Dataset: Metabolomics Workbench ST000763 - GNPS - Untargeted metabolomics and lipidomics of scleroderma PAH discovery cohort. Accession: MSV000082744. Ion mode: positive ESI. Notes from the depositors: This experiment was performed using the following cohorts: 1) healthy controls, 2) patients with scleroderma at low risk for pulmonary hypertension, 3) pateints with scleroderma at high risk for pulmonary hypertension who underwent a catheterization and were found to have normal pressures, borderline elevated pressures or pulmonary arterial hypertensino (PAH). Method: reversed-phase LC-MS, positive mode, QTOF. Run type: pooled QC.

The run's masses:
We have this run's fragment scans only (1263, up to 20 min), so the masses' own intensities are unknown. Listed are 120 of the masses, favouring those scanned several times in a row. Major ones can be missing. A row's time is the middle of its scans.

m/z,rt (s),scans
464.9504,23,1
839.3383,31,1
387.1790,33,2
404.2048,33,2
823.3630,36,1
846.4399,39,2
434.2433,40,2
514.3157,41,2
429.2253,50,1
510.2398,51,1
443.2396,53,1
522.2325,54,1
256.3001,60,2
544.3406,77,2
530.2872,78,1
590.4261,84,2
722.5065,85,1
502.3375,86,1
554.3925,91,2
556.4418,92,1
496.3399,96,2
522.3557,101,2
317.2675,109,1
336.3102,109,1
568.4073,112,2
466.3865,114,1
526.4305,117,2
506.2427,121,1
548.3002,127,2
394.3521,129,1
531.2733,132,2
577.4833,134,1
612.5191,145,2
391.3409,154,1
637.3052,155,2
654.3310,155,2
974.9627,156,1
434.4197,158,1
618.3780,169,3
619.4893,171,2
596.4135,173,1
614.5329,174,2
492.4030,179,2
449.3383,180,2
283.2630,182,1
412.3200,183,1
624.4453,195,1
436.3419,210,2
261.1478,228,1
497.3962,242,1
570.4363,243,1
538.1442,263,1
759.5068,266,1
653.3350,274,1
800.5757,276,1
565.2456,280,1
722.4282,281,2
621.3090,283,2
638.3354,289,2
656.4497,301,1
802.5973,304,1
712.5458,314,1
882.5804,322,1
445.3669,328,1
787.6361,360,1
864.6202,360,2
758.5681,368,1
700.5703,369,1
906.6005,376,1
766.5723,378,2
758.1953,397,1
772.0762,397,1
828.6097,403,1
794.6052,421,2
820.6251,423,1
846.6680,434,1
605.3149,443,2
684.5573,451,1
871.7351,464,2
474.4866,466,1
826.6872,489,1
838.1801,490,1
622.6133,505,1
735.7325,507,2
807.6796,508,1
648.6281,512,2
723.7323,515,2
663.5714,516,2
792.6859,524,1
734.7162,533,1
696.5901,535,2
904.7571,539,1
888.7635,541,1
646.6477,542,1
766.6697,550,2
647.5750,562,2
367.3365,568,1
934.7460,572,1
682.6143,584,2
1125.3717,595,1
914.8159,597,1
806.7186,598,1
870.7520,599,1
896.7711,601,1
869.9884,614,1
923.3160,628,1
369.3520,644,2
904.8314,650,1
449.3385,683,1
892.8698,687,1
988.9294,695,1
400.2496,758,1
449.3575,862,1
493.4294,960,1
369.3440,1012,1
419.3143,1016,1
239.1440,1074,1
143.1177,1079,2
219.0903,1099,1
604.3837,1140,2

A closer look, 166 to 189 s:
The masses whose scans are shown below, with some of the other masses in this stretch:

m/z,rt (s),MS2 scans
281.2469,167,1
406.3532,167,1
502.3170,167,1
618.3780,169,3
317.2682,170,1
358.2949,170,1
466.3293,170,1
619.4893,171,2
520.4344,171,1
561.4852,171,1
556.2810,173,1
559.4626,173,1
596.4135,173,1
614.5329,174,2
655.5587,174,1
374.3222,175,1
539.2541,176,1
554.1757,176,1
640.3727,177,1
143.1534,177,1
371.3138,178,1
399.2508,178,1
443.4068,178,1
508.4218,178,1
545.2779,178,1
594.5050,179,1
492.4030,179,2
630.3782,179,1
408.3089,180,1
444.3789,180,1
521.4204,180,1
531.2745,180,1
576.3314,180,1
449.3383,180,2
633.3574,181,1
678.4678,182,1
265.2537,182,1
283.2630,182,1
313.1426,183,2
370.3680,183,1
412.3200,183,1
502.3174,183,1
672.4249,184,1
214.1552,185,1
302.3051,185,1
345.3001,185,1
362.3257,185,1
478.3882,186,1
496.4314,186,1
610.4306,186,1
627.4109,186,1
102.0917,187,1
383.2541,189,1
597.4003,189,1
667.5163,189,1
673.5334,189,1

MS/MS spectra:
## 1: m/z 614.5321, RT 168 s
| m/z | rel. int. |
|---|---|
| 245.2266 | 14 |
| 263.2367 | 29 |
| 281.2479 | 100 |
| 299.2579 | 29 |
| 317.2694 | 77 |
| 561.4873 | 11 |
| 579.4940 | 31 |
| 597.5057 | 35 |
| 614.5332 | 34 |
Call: Likely formula C36H68O6 ([M+NH4]+, ion C36H72NO6+). Estimated probability 0.91.
Assigned peaks:
614.5332 = precursor
597.5057 = C36H69O6+ (NH3 lost)
561.4873 = C36H65O4+ (2 H2O + NH3 lost)
317.2694 = C18H37O4+
299.2579 = C18H35O3+
281.2479 = C18H33O2+
263.2367 = C18H31O+
245.2266 = C18H29+

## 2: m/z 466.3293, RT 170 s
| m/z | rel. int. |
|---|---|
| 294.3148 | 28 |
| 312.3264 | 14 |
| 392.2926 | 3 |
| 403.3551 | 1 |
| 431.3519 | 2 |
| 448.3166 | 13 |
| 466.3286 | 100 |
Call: Likely formula C23H48NO6P ([M+H]+, ion C23H49NO6P+). Estimated probability 0.98. Likely class: Glycerophospholipids.
Assigned peaks:
466.3286 = precursor
448.3166 = C23H47NO5P+ (H2O lost)
392.2926 = C20H43NO4P+ (C3H6O2 lost)
312.3264 = C20H42NO+
294.3148 = C20H40N+

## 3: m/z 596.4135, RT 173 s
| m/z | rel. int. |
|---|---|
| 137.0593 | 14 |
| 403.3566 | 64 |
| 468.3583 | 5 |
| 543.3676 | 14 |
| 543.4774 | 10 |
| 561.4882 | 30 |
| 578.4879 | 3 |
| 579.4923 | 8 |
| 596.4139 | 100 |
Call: Likely formula C33H54O8 ([M+NH4]+, ion C33H58NO8+). Estimated probability 0.98.
Assigned peaks:
596.4139 = precursor
543.3676 = C33H51O6+ (2 H2O + NH3 lost)
403.3566 = C27H47O2+
137.0593 = C8H9O2+

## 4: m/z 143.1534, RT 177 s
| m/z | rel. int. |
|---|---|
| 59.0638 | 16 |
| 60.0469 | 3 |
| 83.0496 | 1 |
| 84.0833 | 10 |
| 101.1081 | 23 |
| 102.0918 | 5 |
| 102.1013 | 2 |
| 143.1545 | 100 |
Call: Likely formula C8H18N2 ([M+H]+, ion C8H19N2+).

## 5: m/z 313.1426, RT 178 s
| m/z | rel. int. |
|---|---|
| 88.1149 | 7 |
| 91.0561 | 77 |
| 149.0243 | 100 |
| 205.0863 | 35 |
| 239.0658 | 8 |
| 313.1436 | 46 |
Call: [M+H]+ of C19H20O4; probably Benzyl butyl phthalate, CCCCOC(=O)c1ccccc1C(=O)OCc1ccccc1 or a near isomer. Estimated probability 0.80. Likely class: Benzene and substituted derivatives. A better scan would help confirm this.
Assigned peaks:
313.1436 = precursor
205.0863 = C12H13O3+
149.0243 = C8H5O3+

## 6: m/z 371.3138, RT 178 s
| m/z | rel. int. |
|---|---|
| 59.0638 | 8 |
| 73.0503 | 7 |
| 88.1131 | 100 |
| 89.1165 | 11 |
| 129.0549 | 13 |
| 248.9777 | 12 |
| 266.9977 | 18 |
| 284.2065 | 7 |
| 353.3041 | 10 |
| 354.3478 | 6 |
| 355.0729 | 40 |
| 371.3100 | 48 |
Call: Tentative composition C22H43O4+. A better scan would help confirm this. Some main peaks are unassigned, so the spectrum may be mixed.

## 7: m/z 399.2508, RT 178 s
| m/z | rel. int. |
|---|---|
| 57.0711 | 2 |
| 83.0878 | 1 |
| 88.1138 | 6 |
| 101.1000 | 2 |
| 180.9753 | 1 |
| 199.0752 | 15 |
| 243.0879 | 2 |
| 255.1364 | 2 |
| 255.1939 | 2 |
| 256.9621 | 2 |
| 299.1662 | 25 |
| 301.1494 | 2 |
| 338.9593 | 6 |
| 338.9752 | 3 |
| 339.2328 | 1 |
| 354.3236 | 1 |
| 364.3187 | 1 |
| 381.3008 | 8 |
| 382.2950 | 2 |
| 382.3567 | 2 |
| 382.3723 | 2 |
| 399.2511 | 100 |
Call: Tentative composition C18H40O7P+.

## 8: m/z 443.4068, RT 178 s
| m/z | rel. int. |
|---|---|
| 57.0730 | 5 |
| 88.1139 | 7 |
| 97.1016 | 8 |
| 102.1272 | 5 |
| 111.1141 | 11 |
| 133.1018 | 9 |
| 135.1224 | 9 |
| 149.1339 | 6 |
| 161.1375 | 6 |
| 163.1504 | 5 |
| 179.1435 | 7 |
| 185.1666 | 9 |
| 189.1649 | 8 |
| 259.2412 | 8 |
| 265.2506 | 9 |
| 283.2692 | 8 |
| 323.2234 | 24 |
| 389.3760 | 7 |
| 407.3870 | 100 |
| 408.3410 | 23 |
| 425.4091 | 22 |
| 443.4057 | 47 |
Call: The ion is C27H55O4+. A better scan would help confirm this. Estimated probability 0.91.
Assigned peaks:
443.4057 = precursor
407.3870 = C27H51O2+ (2 H2O lost)
389.3760 = C27H49O+ (3 H2O lost)
189.1649 = C14H21+
179.1435 = C12H19O+
133.1018 = C10H13+
97.1016 = C7H13+

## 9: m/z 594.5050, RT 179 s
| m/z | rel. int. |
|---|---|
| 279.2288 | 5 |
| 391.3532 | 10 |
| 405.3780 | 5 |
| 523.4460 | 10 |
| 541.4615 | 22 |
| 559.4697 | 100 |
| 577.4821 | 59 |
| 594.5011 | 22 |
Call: Likely formula C36H64O5 ([M+NH4]+, ion C36H68NO5+). Estimated probability 0.86.
Assigned peaks:
577.4821 = C36H65O5+ (NH3 lost)
559.4697 = C36H63O4+ (H2O + NH3 lost)
541.4615 = C36H61O3+ (2 H2O + NH3 lost)

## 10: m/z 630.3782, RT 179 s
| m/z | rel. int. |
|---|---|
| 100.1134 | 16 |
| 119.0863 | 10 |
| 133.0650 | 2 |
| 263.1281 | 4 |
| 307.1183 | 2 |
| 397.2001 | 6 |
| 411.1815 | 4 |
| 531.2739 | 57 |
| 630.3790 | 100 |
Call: By mass alone: 119.0863 C9H11+. Formula candidates: C32H57NO9P+ 0.21; C39H52NO6+ 0.18.

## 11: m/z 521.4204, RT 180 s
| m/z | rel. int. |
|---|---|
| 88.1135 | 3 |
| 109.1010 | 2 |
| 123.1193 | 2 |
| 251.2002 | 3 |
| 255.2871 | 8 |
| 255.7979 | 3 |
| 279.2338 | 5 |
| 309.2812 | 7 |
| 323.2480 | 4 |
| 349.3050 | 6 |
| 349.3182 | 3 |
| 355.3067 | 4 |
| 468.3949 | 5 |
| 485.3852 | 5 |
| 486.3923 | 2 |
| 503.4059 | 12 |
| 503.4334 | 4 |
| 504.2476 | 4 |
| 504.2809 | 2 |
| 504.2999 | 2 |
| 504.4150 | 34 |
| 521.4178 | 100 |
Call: By mass alone: 109.1010 C8H13+.

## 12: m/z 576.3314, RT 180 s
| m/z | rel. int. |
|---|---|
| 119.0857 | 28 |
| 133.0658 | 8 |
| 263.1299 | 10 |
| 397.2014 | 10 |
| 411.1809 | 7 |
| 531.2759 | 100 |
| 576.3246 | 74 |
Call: Losses from the precursor: C2H7N to 531.2759. By mass alone: 119.0857 C9H11+.

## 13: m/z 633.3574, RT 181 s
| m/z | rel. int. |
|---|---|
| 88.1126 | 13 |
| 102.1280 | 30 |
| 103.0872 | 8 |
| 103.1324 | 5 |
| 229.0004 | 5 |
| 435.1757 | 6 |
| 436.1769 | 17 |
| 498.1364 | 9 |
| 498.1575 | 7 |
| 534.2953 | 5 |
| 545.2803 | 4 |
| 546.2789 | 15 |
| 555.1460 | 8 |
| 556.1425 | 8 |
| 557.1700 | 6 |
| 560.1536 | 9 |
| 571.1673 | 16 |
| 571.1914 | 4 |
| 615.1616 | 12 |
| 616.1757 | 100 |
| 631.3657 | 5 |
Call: By mass alone: 103.0872 C4H11N2O+, 102.1280 C6H16N+, 88.1126 C5H14N+.

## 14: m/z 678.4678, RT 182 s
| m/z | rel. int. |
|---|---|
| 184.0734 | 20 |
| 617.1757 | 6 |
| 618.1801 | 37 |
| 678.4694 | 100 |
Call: Tentative composition C35H69NO9P+.

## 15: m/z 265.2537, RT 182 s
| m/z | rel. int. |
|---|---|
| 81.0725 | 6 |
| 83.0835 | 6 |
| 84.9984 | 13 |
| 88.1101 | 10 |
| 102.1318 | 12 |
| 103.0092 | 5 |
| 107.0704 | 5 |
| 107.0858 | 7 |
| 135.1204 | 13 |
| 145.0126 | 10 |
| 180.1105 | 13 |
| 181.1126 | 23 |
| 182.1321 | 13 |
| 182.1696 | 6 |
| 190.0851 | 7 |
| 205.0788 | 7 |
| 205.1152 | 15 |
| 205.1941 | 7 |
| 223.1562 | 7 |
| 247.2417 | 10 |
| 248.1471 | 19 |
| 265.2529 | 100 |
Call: By mass alone: 107.0858 C8H11+.

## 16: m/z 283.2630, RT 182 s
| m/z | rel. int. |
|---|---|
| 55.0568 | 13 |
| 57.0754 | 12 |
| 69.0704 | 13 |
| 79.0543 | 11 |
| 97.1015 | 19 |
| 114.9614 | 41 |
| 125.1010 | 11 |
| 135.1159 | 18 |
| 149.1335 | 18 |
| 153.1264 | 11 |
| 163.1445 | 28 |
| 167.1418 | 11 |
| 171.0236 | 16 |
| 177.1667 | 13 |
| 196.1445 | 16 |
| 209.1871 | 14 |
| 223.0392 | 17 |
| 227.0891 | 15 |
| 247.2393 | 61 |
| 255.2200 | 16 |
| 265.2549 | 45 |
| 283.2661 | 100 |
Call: By mass alone: 97.1015 C7H13+, 79.0543 C6H7+, 69.0704 C5H9+.

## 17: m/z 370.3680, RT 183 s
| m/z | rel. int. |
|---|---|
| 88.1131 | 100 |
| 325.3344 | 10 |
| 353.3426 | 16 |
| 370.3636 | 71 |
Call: Losses from the precursor: NH3 to 353.3426. Formula candidates: C23H48NO2+ 0.81. The first would be C23H47NO2 as [M+H]+. If C23H48NO2+: assigned product ions: 353.3426 C23H45O2+, 88.1131 C5H14N+.

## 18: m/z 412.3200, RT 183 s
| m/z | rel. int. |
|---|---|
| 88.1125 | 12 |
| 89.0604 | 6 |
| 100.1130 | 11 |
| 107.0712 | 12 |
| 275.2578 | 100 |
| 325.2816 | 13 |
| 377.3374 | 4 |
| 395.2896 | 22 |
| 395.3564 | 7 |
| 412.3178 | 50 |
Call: By mass alone: 107.0712 C4H11O3+, 100.1130 C6H14N+, 89.0604 C4H9O2+, 88.1125 C5H14N+.

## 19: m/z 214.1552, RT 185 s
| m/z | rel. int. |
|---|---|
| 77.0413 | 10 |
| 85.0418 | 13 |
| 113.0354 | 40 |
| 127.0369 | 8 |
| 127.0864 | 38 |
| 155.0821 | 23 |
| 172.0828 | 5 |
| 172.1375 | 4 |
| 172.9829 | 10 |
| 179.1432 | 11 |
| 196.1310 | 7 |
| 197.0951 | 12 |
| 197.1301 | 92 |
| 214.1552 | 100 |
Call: Tentative composition C10H20N3O2+. A better scan would help confirm this.

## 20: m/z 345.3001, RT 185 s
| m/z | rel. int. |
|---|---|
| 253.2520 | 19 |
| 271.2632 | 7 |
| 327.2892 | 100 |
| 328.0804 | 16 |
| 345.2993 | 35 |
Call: A weak lead: MG 17:0, C20H40O4, [M+H]+. Estimated probability 0.62.
Assigned peaks:
345.2993 = precursor
327.2892 = C20H39O3+ (H2O lost)
271.2632 = C17H35O2+ (C3H6O2 lost)
253.2520 = C17H33O+ (C3H8O3 lost)

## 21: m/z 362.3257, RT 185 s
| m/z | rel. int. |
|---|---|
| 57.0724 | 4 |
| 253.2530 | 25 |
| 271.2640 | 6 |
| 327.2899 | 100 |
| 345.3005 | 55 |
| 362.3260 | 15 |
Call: Elutes with scan 20, and together they fit one molecule, C20H40O4, as [M+H]+ there and [M+NH4]+ here. Probably MG 17:0, C20H40O4, as [M+NH4]+. Estimated probability 0.83.
Assigned peaks:
362.3260 = precursor
345.3005 = C20H41O4+ (NH3 lost)
327.2899 = C20H39O3+ (H2O + NH3 lost)
271.2640 = C17H35O2+ (C3H9NO2 lost)
253.2530 = C17H33O+

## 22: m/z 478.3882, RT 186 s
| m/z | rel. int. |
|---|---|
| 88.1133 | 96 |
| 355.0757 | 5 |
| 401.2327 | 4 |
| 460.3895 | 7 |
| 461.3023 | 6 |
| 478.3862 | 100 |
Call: Tentative composition C29H52NO4+. A better scan would help confirm this.

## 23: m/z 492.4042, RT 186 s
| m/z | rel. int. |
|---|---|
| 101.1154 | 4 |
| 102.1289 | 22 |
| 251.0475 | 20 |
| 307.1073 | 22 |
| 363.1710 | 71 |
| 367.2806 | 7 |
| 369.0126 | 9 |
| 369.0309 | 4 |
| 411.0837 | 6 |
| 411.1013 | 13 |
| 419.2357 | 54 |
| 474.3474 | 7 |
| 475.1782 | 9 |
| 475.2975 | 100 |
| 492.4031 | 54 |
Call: Tentative composition C28H55NNaO4+. Another ion of the same compound would help confirm this. Some main peaks are unassigned, so the spectrum may be mixed.

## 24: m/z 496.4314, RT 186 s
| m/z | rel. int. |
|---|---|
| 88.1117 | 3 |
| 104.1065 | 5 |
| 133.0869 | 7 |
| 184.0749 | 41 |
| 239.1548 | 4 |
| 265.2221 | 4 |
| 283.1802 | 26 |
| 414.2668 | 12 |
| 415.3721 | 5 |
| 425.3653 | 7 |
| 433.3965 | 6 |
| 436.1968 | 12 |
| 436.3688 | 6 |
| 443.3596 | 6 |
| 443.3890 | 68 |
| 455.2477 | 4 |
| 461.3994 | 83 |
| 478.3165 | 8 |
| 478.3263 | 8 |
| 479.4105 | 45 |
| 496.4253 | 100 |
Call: By mass alone: 133.0869 C6H13O3+, 104.1065 C5H14NO+.

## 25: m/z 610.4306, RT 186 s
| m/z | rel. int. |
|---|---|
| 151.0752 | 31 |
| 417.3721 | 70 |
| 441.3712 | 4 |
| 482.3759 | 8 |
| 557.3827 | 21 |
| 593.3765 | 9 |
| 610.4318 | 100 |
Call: Likely formula C34H56O8 ([M+NH4]+, ion C34H60NO8+). Estimated probability 0.99. Likely class: Prenol lipids.
Assigned peaks:
610.4318 = precursor
557.3827 = C34H53O6+ (2 H2O + NH3 lost)
482.3759 = C32H50O3+•
441.3712 = C30H49O2+
417.3721 = C28H49O2+
151.0752 = C9H11O2+
Candidates for C34H56O8 [M+NH4]+, with the chance of each:
Cc1c(OC2OC(C(=O)O)C(O)C(O)C2O)cc2c(c1C)OC(C)(CCCC(C)CCCC(C)CCCC(C)C)CC2 (in silico) (0.19)
not listed (0.81)

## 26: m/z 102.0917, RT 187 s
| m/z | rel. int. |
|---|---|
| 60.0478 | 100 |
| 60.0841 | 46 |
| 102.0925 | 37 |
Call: Tentative composition C5H12NO+.

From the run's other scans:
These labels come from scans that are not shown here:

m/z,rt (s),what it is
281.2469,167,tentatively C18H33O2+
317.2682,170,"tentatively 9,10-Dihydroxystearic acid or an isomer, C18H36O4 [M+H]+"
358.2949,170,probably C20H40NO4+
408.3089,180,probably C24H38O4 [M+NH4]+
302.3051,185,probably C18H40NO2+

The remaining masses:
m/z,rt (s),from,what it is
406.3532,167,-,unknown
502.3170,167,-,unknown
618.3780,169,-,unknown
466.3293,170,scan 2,probably C23H48NO6P [M+H]+
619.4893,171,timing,probably [M+Na]+ of the molecule that gives 614.5329 (C36H68O6)
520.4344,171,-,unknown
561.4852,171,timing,probably [M+H-2H2O]+ of the molecule that gives 614.5329 (C36H68O6)
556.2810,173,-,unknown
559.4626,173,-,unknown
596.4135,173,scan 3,probably C33H54O8 [M+NH4]+
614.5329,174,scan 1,probably C36H68O6 [M+NH4]+
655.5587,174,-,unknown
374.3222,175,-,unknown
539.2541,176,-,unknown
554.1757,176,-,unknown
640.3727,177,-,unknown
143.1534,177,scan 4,probably C8H18N2 [M+H]+
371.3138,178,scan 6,tentatively C22H43O4+ (the spectrum may be mixed)
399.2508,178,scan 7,tentatively C18H40O7P+
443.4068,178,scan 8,probably C27H55O4+
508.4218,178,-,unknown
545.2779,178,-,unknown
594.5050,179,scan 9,probably C36H64O5 [M+NH4]+
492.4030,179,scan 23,tentatively C28H55NNaO4+ (the spectrum may be mixed)
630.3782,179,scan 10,unknown
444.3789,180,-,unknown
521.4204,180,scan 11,unknown
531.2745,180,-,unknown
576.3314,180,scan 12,unknown
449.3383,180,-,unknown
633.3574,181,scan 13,unknown
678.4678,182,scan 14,tentatively C35H69NO9P+
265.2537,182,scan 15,unknown
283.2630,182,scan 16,unknown
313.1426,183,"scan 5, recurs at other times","likely Benzyl butyl phthalate or an isomer, C19H20O4 [M+H]+, usually a lab contaminant (perhaps background, or a peak's tail)"
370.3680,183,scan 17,unknown
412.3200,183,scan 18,unknown
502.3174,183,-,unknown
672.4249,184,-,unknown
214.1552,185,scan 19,tentatively C10H20N3O2+
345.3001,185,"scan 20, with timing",probably [M+H]+ of the molecule that gives 362.3257 (likely MG 17:0)
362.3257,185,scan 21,"likely MG 17:0, C20H40O4 [M+NH4]+"
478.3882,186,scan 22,tentatively C29H52NO4+
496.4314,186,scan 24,unknown
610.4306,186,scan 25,probably C34H56O8 [M+NH4]+
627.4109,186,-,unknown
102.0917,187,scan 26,tentatively C5H12NO+
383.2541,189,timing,probably [M+K]+ of the molecule that gives 362.3257 (likely MG 17:0)
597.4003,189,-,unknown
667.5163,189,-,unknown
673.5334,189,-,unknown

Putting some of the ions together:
- At 174 s, 3 masses probably come from one molecule, C36H68O6: 614.5329 [M+NH4]+, 619.4893 [M+Na]+ and 561.4852 [M+H-2H2O]+.
- At 185 s, 3 masses probably come from one molecule, likely MG 17:0 (C20H40O4): 362.3257 [M+NH4]+, 345.3001 [M+H]+ and 383.2541 [M+K]+.